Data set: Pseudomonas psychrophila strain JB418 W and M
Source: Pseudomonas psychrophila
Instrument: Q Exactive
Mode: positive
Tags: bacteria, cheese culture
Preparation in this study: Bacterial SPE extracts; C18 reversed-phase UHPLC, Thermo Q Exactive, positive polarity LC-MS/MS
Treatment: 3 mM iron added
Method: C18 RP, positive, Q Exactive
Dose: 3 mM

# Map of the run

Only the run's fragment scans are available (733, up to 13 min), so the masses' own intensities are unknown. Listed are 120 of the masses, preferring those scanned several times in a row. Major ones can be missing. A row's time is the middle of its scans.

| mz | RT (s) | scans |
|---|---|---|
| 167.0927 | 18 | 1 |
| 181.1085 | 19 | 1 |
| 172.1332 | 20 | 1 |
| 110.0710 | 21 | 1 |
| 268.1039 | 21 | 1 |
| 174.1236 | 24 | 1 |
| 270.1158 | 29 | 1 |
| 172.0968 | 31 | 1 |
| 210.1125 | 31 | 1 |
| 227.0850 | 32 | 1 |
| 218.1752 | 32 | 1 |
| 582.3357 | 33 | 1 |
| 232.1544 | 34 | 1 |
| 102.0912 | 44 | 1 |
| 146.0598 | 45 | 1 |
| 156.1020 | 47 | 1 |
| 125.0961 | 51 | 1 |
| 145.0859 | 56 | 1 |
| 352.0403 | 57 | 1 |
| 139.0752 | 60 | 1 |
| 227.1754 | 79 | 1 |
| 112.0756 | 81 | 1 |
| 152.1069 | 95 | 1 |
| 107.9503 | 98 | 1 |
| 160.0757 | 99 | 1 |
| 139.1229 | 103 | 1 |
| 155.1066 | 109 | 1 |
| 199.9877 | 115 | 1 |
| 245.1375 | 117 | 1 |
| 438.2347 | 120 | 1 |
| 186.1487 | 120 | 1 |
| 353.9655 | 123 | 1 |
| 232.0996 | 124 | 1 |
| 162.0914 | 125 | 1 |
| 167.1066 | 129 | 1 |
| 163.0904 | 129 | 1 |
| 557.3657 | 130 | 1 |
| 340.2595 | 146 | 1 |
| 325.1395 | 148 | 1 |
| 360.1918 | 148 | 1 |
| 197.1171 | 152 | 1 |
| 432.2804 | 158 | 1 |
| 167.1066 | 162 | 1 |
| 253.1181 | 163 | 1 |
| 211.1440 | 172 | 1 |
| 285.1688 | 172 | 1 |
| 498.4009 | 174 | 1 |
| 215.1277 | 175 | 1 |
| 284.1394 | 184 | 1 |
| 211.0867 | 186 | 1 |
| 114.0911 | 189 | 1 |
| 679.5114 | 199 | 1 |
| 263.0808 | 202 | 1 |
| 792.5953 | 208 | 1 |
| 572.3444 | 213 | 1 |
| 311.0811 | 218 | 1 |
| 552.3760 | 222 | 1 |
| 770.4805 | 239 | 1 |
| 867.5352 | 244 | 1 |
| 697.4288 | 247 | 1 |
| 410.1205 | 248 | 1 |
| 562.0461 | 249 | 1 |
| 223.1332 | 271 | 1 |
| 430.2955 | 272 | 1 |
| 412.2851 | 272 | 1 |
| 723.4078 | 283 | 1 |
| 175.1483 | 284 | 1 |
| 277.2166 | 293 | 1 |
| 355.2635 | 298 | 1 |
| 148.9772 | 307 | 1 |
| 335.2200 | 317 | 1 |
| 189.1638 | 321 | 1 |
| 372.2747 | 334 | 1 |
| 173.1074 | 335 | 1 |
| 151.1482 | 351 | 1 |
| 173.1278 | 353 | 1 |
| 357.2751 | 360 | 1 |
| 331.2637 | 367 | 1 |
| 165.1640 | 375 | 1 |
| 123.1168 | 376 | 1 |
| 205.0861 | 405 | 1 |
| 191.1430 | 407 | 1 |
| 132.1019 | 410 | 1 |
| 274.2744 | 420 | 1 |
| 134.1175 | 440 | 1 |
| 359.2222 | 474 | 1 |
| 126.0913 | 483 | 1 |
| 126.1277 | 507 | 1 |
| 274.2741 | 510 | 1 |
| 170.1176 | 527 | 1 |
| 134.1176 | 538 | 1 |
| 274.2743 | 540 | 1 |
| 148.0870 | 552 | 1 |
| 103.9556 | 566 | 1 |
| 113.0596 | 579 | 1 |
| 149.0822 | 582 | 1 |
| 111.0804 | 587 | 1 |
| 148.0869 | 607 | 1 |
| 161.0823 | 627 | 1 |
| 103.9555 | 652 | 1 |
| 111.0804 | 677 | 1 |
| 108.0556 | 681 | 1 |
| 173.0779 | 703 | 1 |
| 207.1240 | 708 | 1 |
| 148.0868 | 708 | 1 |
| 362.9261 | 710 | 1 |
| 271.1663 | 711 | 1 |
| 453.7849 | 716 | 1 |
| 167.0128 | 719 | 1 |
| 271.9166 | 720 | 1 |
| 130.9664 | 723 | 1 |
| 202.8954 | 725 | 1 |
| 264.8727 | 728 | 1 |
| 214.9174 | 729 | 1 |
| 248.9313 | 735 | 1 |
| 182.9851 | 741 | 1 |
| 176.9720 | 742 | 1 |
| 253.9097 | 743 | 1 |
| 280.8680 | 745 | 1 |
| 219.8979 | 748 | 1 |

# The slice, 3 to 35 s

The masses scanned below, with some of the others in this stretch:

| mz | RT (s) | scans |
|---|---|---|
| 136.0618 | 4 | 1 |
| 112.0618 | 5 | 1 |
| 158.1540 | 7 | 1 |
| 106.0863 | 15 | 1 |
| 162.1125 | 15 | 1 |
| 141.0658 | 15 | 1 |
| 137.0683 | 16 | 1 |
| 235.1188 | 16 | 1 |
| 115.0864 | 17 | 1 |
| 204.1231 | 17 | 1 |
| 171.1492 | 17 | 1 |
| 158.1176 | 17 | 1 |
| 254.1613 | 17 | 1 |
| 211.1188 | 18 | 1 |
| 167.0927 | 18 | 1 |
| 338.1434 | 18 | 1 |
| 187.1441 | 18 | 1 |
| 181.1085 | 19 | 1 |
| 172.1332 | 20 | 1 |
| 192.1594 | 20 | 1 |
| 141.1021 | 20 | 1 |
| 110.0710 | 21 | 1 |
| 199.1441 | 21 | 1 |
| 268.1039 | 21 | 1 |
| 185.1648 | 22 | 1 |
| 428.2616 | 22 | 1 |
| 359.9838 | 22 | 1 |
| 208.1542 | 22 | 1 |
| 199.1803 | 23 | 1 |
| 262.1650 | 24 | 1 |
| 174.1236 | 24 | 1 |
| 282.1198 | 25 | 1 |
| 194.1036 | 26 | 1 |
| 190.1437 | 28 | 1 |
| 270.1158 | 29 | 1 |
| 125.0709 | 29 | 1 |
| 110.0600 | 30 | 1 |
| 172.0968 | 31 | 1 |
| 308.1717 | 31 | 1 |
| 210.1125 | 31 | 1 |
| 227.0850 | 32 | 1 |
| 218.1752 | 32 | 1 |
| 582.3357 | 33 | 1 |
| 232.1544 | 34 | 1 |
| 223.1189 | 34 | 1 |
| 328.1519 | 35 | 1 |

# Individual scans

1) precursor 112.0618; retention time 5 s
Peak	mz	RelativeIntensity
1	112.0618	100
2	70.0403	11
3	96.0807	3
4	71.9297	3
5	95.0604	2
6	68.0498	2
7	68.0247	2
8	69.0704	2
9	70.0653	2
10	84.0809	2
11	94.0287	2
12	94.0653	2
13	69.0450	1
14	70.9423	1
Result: [M+H]+ of C3H5N5; best candidate, uncertain: 1,3,5-Triazine-2,4-diamine, Nc1ncnc(N)n1.

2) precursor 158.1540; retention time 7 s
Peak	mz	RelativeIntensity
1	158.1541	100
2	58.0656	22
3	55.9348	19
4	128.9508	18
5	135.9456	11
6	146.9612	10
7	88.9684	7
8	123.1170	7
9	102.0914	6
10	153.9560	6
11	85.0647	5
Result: Ion C9H20NO+, likely [M+H]+ of C9H19NO; structure open.

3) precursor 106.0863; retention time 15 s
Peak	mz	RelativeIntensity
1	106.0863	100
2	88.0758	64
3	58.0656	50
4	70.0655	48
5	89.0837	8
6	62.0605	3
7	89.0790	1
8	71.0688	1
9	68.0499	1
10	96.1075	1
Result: C4H11NO2, [M+H]+: Diethanolamine or an isomer (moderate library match). OCCNCCO.
Peaks:
62.0605: C2H8NO+ (loss of C2H4O)
70.0655: C4H8N+ (loss of 2 H2O)
88.0758: C4H10NO+ (loss of H2O)
106.0863: C4H12NO2+ precursor

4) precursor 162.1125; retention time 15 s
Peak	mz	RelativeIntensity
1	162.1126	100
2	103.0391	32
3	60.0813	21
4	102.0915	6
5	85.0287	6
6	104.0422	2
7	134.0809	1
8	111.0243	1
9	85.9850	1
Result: Ion formula C7H16NO3+; adduct and structure open. Confidence 1.00.
Peaks:
60.0813: C3H10N+ (loss of C4H6O3)
85.0287: C4H5O2+
102.0915: C5H12NO+ (loss of C2H4O2)
103.0391: C4H7O3+ (loss of C3H9N)
162.1126: C7H16NO3+ precursor

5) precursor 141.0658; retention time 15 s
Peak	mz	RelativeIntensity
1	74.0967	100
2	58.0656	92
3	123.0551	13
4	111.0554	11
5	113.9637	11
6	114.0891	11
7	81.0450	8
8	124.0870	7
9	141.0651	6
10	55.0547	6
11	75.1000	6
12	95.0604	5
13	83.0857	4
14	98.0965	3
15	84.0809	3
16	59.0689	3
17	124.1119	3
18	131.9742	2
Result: Ion C6H9N2O2+, likely [M+H]+ of C6H8N2O2; structure open.

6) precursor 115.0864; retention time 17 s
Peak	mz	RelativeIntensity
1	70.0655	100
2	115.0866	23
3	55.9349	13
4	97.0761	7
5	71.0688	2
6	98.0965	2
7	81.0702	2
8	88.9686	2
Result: Ion formula C5H11N2O+; adduct and structure open. Confidence 1.00.
Chance of each structure:
3-aminopiperidin-2-one, NC1CCCNC1=O as [M+H]+ (0.34)
Ornithine, NCCCC(N)C(=O)O as [M+H-H2O]+ (0.28)
prolinamide, NC(=O)C1CCCN1 as [M+H]+ (0.07)
other (0.31)
Peaks:
70.0655: C4H8N+ (loss of CH3NO)
97.0761: C5H9N2+ (loss of H2O)
115.0866: C5H11N2O+ precursor

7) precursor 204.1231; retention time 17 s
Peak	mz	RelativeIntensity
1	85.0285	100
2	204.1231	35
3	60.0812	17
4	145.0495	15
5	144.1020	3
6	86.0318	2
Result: Ion formula C9H18NO4+; adduct and structure open. Confidence 1.00. Class: Carboxylic acids and derivatives.
Peaks:
60.0812: C3H10N+ (loss of C6H8O4)
85.0285: C4H5O2+ (loss of C5H13NO2)
145.0495: C6H9O4+ (loss of C3H9N)
204.1231: C9H18NO4+ precursor

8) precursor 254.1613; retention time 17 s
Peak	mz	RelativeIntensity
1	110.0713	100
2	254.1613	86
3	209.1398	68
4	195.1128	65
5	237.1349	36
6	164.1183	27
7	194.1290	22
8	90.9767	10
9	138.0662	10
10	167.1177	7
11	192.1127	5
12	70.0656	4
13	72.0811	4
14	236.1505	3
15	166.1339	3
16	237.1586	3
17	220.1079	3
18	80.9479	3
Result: Ion formula C11H20N5O2+; adduct and structure open. Confidence 0.96. Class: Carboxylic acids and derivatives.
Chance of each structure for C11H19N5O2 [M+H]+:
Verpacamide A, NC(N)=NCCCC1NC(=O)C2CCCN2C1=O (0.23)
other (0.77)
Peaks:
110.0713: C5H8N3+ (loss of C6H12N2O2)
138.0662: C6H8N3O+ (loss of C5H12N2O)
164.1183: C9H14N3+ (loss of C2H6N2O2)
167.1177: C9H15N2O+ (loss of C2H5N3O)
192.1127: C10H14N3O+ (loss of CH6N2O)
194.1290: C10H16N3O+ (loss of CH4N2O)
195.1128: C10H15N2O2+ (loss of CH5N3)
209.1398: C10H17N4O+ (loss of CH3NO)
237.1349: C11H17N4O2+ (loss of NH3)
254.1613: C11H20N5O2+ precursor

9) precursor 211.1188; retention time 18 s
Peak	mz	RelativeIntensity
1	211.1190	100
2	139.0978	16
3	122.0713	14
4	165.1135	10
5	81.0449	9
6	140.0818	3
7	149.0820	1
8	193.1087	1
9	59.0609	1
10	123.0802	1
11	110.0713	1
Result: Ion C9H15N4O2+, likely [M+H]+ of C9H14N4O2; structure open. Confidence 0.95.
Chance of each structure for C9H14N4O2 [M+H]+:
Cc1ncc(CNC(=O)C(C)O)c(N)n1 (in silico) (0.19)
other (0.81)
Peaks:
59.0609: C2H7N2+ (loss of C7H8N2O2)
81.0449: C4H5N2+ (loss of C5H10N2O2)
122.0713: C6H8N3+ (loss of C3H7NO2)
139.0978: C6H11N4+ (loss of C3H4O2)
140.0818: C6H10N3O+ (loss of C3H5NO)
149.0820: C7H9N4+ (loss of C2H6O2)
165.1135: C8H13N4+ (loss of CH2O2)
193.1087: C9H13N4O+ (loss of H2O)
211.1190: C9H15N4O2+ precursor

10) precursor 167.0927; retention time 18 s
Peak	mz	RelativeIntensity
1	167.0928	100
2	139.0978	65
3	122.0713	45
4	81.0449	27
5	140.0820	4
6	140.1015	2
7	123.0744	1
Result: Ion formula C7H11N4O+; adduct and structure open. Confidence 1.00.
Peaks:
81.0449: C4H5N2+ (loss of C3H6N2O)
122.0713: C6H8N3+ (loss of CH3NO)
139.0978: C6H11N4+ (loss of CO)
140.0820: C6H10N3O+ (loss of HCN)
167.0928: C7H11N4O+ precursor

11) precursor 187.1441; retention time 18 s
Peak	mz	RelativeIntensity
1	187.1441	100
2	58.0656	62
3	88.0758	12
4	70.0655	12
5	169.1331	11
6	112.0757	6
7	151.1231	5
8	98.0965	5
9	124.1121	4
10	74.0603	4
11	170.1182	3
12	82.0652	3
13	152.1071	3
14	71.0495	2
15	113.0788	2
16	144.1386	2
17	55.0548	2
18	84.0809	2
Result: Ion formula C9H19N2O2+; adduct and structure open. Confidence 0.99.
Peaks:
58.0656: C3H8N+ (loss of C6H11NO2)
70.0655: C4H8N+ (loss of C5H11NO2)
74.0603: C3H8NO+ (loss of C6H11NO)
82.0652: C5H8N+ (loss of C4H11NO2)
88.0758: C4H10NO+ (loss of C5H9NO)
98.0965: C6H12N+ (loss of C3H7NO2)
112.0757: C6H10NO+ (loss of C3H9NO)
124.1121: C8H14N+ (loss of CH5NO2)
151.1231: C9H15N2+ (loss of 2 H2O)
152.1071: C9H14NO+ (loss of H2O + NH3)
169.1331: C9H17N2O+ (loss of H2O)
170.1182: C9H16NO2+ (loss of NH3)
187.1441: C9H19N2O2+ precursor

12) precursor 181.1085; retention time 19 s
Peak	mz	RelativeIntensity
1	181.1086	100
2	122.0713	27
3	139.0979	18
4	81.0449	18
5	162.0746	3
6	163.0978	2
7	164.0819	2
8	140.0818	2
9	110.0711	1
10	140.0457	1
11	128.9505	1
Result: Ion formula C8H13N4O+; adduct and structure open. Confidence 1.00.
Peaks:
81.0449: C4H5N2+ (loss of C4H8N2O)
110.0711: C5H8N3+ (loss of C3H5NO)
122.0713: C6H8N3+ (loss of C2H5NO)
139.0979: C6H11N4+ (loss of C2H2O)
140.0818: C6H10N3O+ (loss of C2H3N)
163.0978: C8H11N4+ (loss of H2O)
164.0819: C8H10N3O+ (loss of NH3)
181.1086: C8H13N4O+ precursor

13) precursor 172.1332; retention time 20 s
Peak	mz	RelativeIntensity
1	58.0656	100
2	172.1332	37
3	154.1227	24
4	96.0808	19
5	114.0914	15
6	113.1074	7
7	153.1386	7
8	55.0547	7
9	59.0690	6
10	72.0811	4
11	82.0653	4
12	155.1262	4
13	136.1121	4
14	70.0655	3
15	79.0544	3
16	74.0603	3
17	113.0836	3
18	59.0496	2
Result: Ion C9H18NO2+, likely [M+H]+ of C9H17NO2; structure open. Confidence 0.84.
Peaks:
55.0547: C4H7+ (loss of C5H11NO2)
58.0656: C3H8N+ (loss of C6H10O2)
72.0811: C4H10N+ (loss of C5H8O2)
82.0653: C5H8N+ (loss of C4H10O2)
96.0808: C6H10N+ (loss of C3H8O2)
114.0914: C6H12NO+ (loss of C3H6O)
154.1227: C9H16NO+ (loss of H2O)
172.1332: C9H18NO2+ precursor

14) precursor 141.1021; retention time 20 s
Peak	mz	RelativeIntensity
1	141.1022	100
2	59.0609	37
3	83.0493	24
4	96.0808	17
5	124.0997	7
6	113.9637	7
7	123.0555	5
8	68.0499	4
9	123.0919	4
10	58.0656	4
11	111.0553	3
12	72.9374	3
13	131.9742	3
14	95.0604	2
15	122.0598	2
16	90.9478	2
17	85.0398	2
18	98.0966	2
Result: Ion formula C7H13N2O+; adduct and structure open. Confidence 0.98.
Peaks:
58.0656: C3H8N+ (loss of C4H5NO)
59.0609: C2H7N2+ (loss of C5H6O)
68.0499: C4H6N+ (loss of C3H7NO)
83.0493: C5H7O+ (loss of C2H6N2)
85.0398: C3H5N2O+ (loss of C4H8)
95.0604: C5H7N2+ (loss of C2H6O)
96.0808: C6H10N+ (loss of CH3NO)
98.0966: C6H12N+ (loss of HNCO)
111.0553: C5H7N2O+ (loss of C2H6)
123.0919: C7H11N2+ (loss of H2O)
141.1022: C7H13N2O+ precursor

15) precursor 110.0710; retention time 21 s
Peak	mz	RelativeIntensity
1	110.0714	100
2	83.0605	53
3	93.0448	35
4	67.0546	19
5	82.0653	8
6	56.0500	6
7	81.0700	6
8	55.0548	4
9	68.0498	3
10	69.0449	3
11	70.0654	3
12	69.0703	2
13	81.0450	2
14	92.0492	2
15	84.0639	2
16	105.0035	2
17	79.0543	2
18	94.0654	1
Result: Ion formula C5H8N3+; adduct and structure open. Confidence 1.00.
Peaks:
55.0548: C4H7+ (loss of CHN3)
56.0500: C3H6N+ (loss of C2H2N2)
68.0498: C4H6N+ (loss of CH2N2)
69.0449: C3H5N2+ (loss of C2H3N)
70.0654: C4H8N+ (loss of CN2)
81.0450: C4H5N2+ (loss of CH3N)
83.0605: C4H7N2+ (loss of HCN)
93.0448: C5H5N2+ (loss of NH3)
110.0714: C5H8N3+ precursor

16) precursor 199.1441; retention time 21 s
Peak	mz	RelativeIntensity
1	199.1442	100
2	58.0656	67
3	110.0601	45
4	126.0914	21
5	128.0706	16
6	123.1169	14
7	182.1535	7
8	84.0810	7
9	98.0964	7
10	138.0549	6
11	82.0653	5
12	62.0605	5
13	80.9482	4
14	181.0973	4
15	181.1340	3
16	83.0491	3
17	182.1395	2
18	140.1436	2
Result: Ion formula C10H19N2O2+; adduct and structure open. Confidence 0.99.
Peaks:
58.0656: C3H8N+ (loss of C7H11NO2)
62.0605: C2H8NO+ (loss of C8H11NO)
82.0653: C5H8N+ (loss of C5H11NO2)
83.0491: C5H7O+ (loss of C5H12N2O)
84.0810: C5H10N+ (loss of C5H9NO2)
98.0964: C6H12N+ (loss of C4H7NO2)
110.0601: C6H8NO+ (loss of C4H11NO)
123.1169: C9H15+ (loss of CH4N2O2)
126.0914: C7H12NO+ (loss of C3H7NO)
128.0706: C6H10NO2+ (loss of C4H9N)
181.1340: C10H17N2O+ (loss of H2O)
199.1442: C10H19N2O2+ precursor

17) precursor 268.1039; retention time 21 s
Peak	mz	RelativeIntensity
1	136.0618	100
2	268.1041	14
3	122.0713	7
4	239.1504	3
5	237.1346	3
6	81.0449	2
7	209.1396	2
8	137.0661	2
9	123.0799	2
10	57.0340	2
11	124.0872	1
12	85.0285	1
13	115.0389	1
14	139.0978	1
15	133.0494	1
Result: Likely Adenosine, Nc1ncnc2c1ncn2C1OC(CO)C(O)C1O (C10H13N5O4, [M+H]+). Confidence 0.87. Class: Purine nucleosides.
Chance of each structure for C10H13N5O4 [M+H]+:
Adenosine, Nc1ncnc2c1ncn2C1OC(CO)C(O)C1O (0.87)
other (0.13)
Peaks:
122.0713: C6H8N3+ (loss of C4H6N2O4)
136.0618: C5H6N5+ protonated adenine
268.1041: C10H14N5O4+ precursor

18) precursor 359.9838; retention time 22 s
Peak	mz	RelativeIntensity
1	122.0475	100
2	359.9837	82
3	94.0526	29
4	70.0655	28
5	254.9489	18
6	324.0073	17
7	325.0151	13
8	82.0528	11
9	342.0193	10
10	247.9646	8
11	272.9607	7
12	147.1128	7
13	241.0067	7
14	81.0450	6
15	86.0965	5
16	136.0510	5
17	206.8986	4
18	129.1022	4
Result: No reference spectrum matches. Ranked ion formulas (unconfirmed): C8H8N3NaO10P+, score 0.14. Losses from the precursor: HCl to 324.0073. Small ions: 147.1128 C6H15N2O2+, 86.0965 C5H12N+, 81.0450 C4H5N2+, 70.0655 C4H8N+. Commonly read as 70.0655 (proline immonium), though other structures fit.

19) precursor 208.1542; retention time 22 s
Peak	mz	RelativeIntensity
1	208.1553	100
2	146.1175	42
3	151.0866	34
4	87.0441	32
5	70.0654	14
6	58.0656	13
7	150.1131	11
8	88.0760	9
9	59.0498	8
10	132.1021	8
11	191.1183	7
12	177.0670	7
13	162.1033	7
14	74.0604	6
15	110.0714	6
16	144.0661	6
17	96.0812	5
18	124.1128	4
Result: Ion formula probably C9H22NO4+. This ion alone may not settle the call. Confidence 0.81.
Peaks:
58.0656: C3H8N+ (loss of C6H14O4)
59.0498: C3H7O+ (loss of C6H15NO3)
70.0654: C4H8N+
74.0604: C3H8NO+ (loss of C6H14O3)
87.0441: C4H7O2+
88.0760: C4H10NO+ (loss of C5H12O3)
96.0812: C6H10N+
124.1128: C8H14N+
132.1021: C6H14NO2+ (loss of C3H8O2)
146.1175: C7H16NO2+ (loss of C2H6O2)
150.1131: C6H16NO3+ (loss of C3H6O)
208.1553: C9H22NO4+ precursor

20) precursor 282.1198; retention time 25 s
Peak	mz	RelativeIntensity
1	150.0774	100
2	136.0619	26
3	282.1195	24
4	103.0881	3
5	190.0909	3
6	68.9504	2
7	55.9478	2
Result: Ion formula C11H16N5O4+; adduct and structure open. Confidence 0.98.
Peaks:
136.0619: C5H6N5+ (loss of C6H10O4)
150.0774: C6H8N5+ (loss of C5H8O4)
282.1195: C11H16N5O4+ precursor

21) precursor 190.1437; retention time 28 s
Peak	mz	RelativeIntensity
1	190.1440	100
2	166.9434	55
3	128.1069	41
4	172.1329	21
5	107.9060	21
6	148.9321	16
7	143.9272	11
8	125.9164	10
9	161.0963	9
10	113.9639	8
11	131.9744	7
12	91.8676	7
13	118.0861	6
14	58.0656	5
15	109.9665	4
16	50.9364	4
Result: Ion C9H20NO3+, likely [M+H]+ of C9H19NO3; structure open.

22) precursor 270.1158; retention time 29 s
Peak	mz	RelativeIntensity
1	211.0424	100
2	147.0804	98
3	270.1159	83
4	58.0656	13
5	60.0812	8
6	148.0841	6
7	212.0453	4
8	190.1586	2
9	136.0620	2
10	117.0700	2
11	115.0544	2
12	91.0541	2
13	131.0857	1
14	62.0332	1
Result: Ion formula C13H20NO3S+; adduct and structure open. Confidence 0.96.
Peaks:
58.0656: C3H8N+
60.0812: C3H10N+
147.0804: C10H11O+ (loss of C3H9NO2S)
211.0424: C10H11O3S+ (loss of C3H9N)
270.1159: C13H20NO3S+ precursor

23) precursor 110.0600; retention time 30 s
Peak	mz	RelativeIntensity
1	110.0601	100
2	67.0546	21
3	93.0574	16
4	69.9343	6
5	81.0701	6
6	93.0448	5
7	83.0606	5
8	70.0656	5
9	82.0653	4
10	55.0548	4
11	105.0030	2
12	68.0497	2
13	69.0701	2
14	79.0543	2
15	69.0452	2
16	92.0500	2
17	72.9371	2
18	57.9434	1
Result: Ion C6H8NO+, likely [M+H]+ of C6H7NO; structure open. Confidence 0.88.
Chance of each structure for C6H7NO [M+H]+:
N-Phenylhydroxylamine, ONc1ccccc1 (0.36)
4,6a-dihydro-3aH-furo[3,2-b]pyrrole, C1=CC2OC=CC2N1 (0.04)
other (0.60)
Peaks:
55.0548: C4H7+ (loss of C2HNO)
67.0546: C5H7+ (loss of HNCO)
68.0497: C4H6N+ (loss of C2H2O)
82.0653: C5H8N+ (loss of CO)
92.0500: C6H6N+ (loss of H2O)
93.0574: C6H7N+•
110.0601: C6H8NO+ precursor

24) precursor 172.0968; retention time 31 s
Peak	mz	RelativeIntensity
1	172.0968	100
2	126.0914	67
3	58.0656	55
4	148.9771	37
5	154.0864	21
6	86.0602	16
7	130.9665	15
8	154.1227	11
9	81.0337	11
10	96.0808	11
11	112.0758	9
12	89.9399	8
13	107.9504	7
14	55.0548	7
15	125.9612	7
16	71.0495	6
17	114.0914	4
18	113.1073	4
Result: Ion formula C8H14NO3+; adduct and structure open. Confidence 0.97.
Peaks:
55.0548: C4H7+ (loss of C4H7NO3)
58.0656: C3H8N+ (loss of C5H6O3)
71.0495: C4H7O+ (loss of C4H7NO2)
81.0337: C5H5O+ (loss of C3H9NO2)
86.0602: C4H8NO+ (loss of C4H6O2)
96.0808: C6H10N+ (loss of C2H4O3)
112.0758: C6H10NO+ (loss of C2H4O2)
114.0914: C6H12NO+ (loss of C2H2O2)
126.0914: C7H12NO+ (loss of CH2O2)
154.0864: C8H12NO2+ (loss of H2O)
172.0968: C8H14NO3+ precursor

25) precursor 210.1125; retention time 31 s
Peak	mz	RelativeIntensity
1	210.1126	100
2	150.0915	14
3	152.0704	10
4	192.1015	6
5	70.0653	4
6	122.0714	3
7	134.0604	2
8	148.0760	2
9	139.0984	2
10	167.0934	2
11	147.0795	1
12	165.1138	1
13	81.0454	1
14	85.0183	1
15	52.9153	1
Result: Ion C11H16NO3+, likely [M+H]+ of C11H15NO3; structure open. Confidence 0.94.
Chance of each structure for C11H15NO3 [M+H]+:
Cc1ncc(CO)c2c1OC(C)(C)OC2 (0.29)
CC12OC3NC4OC(C)(O1)C1C4CC3C12 (0.03)
other (0.68)
Peaks:
70.0653: C4H8N+ (loss of C7H8O3)
134.0604: C8H8NO+ (loss of C3H8O2)
147.0795: C10H11O+ (loss of CH5NO2)
148.0760: C9H10NO+ (loss of C2H6O2)
150.0915: C9H12NO+ (loss of C2H4O2)
152.0704: C8H10NO2+ (loss of C3H6O)
167.0934: C9H13NO2+•
192.1015: C11H14NO2+ (loss of H2O)
210.1126: C11H16NO3+ precursor

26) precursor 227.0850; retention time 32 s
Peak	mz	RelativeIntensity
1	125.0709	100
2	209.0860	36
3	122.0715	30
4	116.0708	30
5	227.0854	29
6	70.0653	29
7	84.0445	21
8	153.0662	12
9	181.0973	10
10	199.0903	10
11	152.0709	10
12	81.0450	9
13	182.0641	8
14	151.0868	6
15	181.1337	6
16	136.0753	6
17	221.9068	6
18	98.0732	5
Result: Ion formula probably C10H15N2O2S+. Confidence 0.69.
Peaks:
70.0653: C4H8N+ (loss of C6H7NO2S)
81.0450: C4H5N2+ (loss of C6H10O2S)
84.0445: C4H6NO+ (loss of C6H9NOS)
116.0708: C5H10NO2+ (loss of C5H5NS)
125.0709: C6H9N2O+ (loss of C4H6OS)
136.0753: C8H10NO+ (loss of C2H5NOS)
151.0868: C8H11N2O+ (loss of C2H4OS)
152.0709: C8H10NO2+ (loss of C2H5NS)
153.0662: C7H9N2O2+ (loss of C3H6S)
181.0973: C9H13N2O2+ (loss of CH2S)
182.0641: C9H12NOS+ (loss of CH3NO)
199.0903: C9H15N2OS+ (loss of CO)
227.0854: C10H15N2O2S+ precursor

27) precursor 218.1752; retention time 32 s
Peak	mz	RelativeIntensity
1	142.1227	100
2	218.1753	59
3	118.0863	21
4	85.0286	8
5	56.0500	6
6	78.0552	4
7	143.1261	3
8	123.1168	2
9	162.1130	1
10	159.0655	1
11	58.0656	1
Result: Ion formula C11H24NO3+; adduct and structure open. Confidence 1.00.
Peaks:
56.0500: C3H6N+ (loss of C8H18O3)
78.0552: C2H8NO2+ (loss of C9H16O)
85.0286: C4H5O2+
118.0863: C5H12NO2+ (loss of C6H12O)
142.1227: C8H16NO+ (loss of C3H8O2)
218.1753: C11H24NO3+ precursor

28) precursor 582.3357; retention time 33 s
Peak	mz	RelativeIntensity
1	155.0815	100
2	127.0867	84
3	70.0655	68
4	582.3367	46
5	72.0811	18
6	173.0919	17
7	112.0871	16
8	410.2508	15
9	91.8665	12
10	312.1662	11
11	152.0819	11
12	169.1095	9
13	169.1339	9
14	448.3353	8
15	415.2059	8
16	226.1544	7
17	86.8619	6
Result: Ion C25H44N9O7+, likely [M+H]+ of C25H43N9O7; structure open. Confidence 0.98. Class: Polypeptides.
Peaks:
70.0655: C4H8N+
72.0811: C4H10N+
112.0871: C5H10N3+
127.0867: C6H11N2O+
152.0819: C7H10N3O+
155.0815: C7H11N2O2+
169.1339: C9H17N2O+
173.0919: C7H13N2O3+
226.1544: C11H20N3O2+
312.1662: C13H22N5O4+
410.2508: C18H32N7O4+ (loss of C7H12N2O3)
582.3367: C25H44N9O7+ precursor

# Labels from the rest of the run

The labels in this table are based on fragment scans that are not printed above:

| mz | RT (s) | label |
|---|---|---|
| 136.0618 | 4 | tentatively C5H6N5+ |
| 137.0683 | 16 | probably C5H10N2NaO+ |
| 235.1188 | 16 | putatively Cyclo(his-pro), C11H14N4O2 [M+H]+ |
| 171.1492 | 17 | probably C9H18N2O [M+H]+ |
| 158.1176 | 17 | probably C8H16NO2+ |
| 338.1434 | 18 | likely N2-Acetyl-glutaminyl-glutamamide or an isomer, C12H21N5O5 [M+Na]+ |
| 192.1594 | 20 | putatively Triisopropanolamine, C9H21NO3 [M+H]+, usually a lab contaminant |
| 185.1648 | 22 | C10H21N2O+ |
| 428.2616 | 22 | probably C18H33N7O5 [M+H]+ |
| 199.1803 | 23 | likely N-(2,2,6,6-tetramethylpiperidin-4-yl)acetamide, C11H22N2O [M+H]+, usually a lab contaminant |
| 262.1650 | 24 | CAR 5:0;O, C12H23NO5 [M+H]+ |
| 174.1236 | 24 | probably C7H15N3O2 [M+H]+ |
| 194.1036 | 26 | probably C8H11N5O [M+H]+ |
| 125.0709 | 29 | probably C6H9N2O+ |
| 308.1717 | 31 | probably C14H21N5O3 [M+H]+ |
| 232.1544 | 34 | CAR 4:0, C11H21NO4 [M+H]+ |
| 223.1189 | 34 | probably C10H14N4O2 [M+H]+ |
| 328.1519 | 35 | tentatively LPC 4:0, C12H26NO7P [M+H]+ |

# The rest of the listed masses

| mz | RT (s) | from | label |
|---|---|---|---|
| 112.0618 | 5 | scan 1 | tentatively 1,3,5-Triazine-2,4-diamine, C3H5N5 [M+H]+, usually a lab contaminant |
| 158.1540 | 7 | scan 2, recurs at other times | probably C9H19NO [M+H]+ (perhaps background, or a peak's tail) |
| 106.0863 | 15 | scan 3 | tentatively Diethanolamine or an isomer, C4H11NO2 [M+H]+, usually a lab contaminant |
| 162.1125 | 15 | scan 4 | C7H16NO3+ |
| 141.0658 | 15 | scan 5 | probably C6H8N2O2 [M+H]+ |
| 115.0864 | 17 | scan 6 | C5H11N2O+ |
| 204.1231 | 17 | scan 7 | C9H18NO4+ |
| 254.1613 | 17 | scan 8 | C11H20N5O2+ |
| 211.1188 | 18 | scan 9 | probably C9H14N4O2 [M+H]+ |
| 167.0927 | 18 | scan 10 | C7H11N4O+ |
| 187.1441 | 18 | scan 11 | C9H19N2O2+ |
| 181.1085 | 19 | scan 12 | C8H13N4O+ |
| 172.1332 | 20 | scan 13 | probably C9H17NO2 [M+H]+ |
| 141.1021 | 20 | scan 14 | C7H13N2O+ |
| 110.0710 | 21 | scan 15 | C5H8N3+ |
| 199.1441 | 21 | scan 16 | C10H19N2O2+ |
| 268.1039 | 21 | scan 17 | likely Adenosine, C10H13N5O4 [M+H]+ |
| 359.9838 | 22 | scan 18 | unassigned |
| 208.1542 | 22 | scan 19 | tentatively C9H22NO4+ |
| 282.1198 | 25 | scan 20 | C11H16N5O4+ |
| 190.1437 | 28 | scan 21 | probably C9H19NO3 [M+H]+ |
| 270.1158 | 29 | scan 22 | C13H20NO3S+ |
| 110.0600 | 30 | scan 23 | probably C6H7NO [M+H]+ |
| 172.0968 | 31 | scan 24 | C8H14NO3+ |
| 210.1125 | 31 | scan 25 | probably C11H15NO3 [M+H]+ |
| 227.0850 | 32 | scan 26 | tentatively C10H15N2O2S+ |
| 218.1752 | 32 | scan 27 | C11H24NO3+ |
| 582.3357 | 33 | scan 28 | probably C25H43N9O7 [M+H]+ |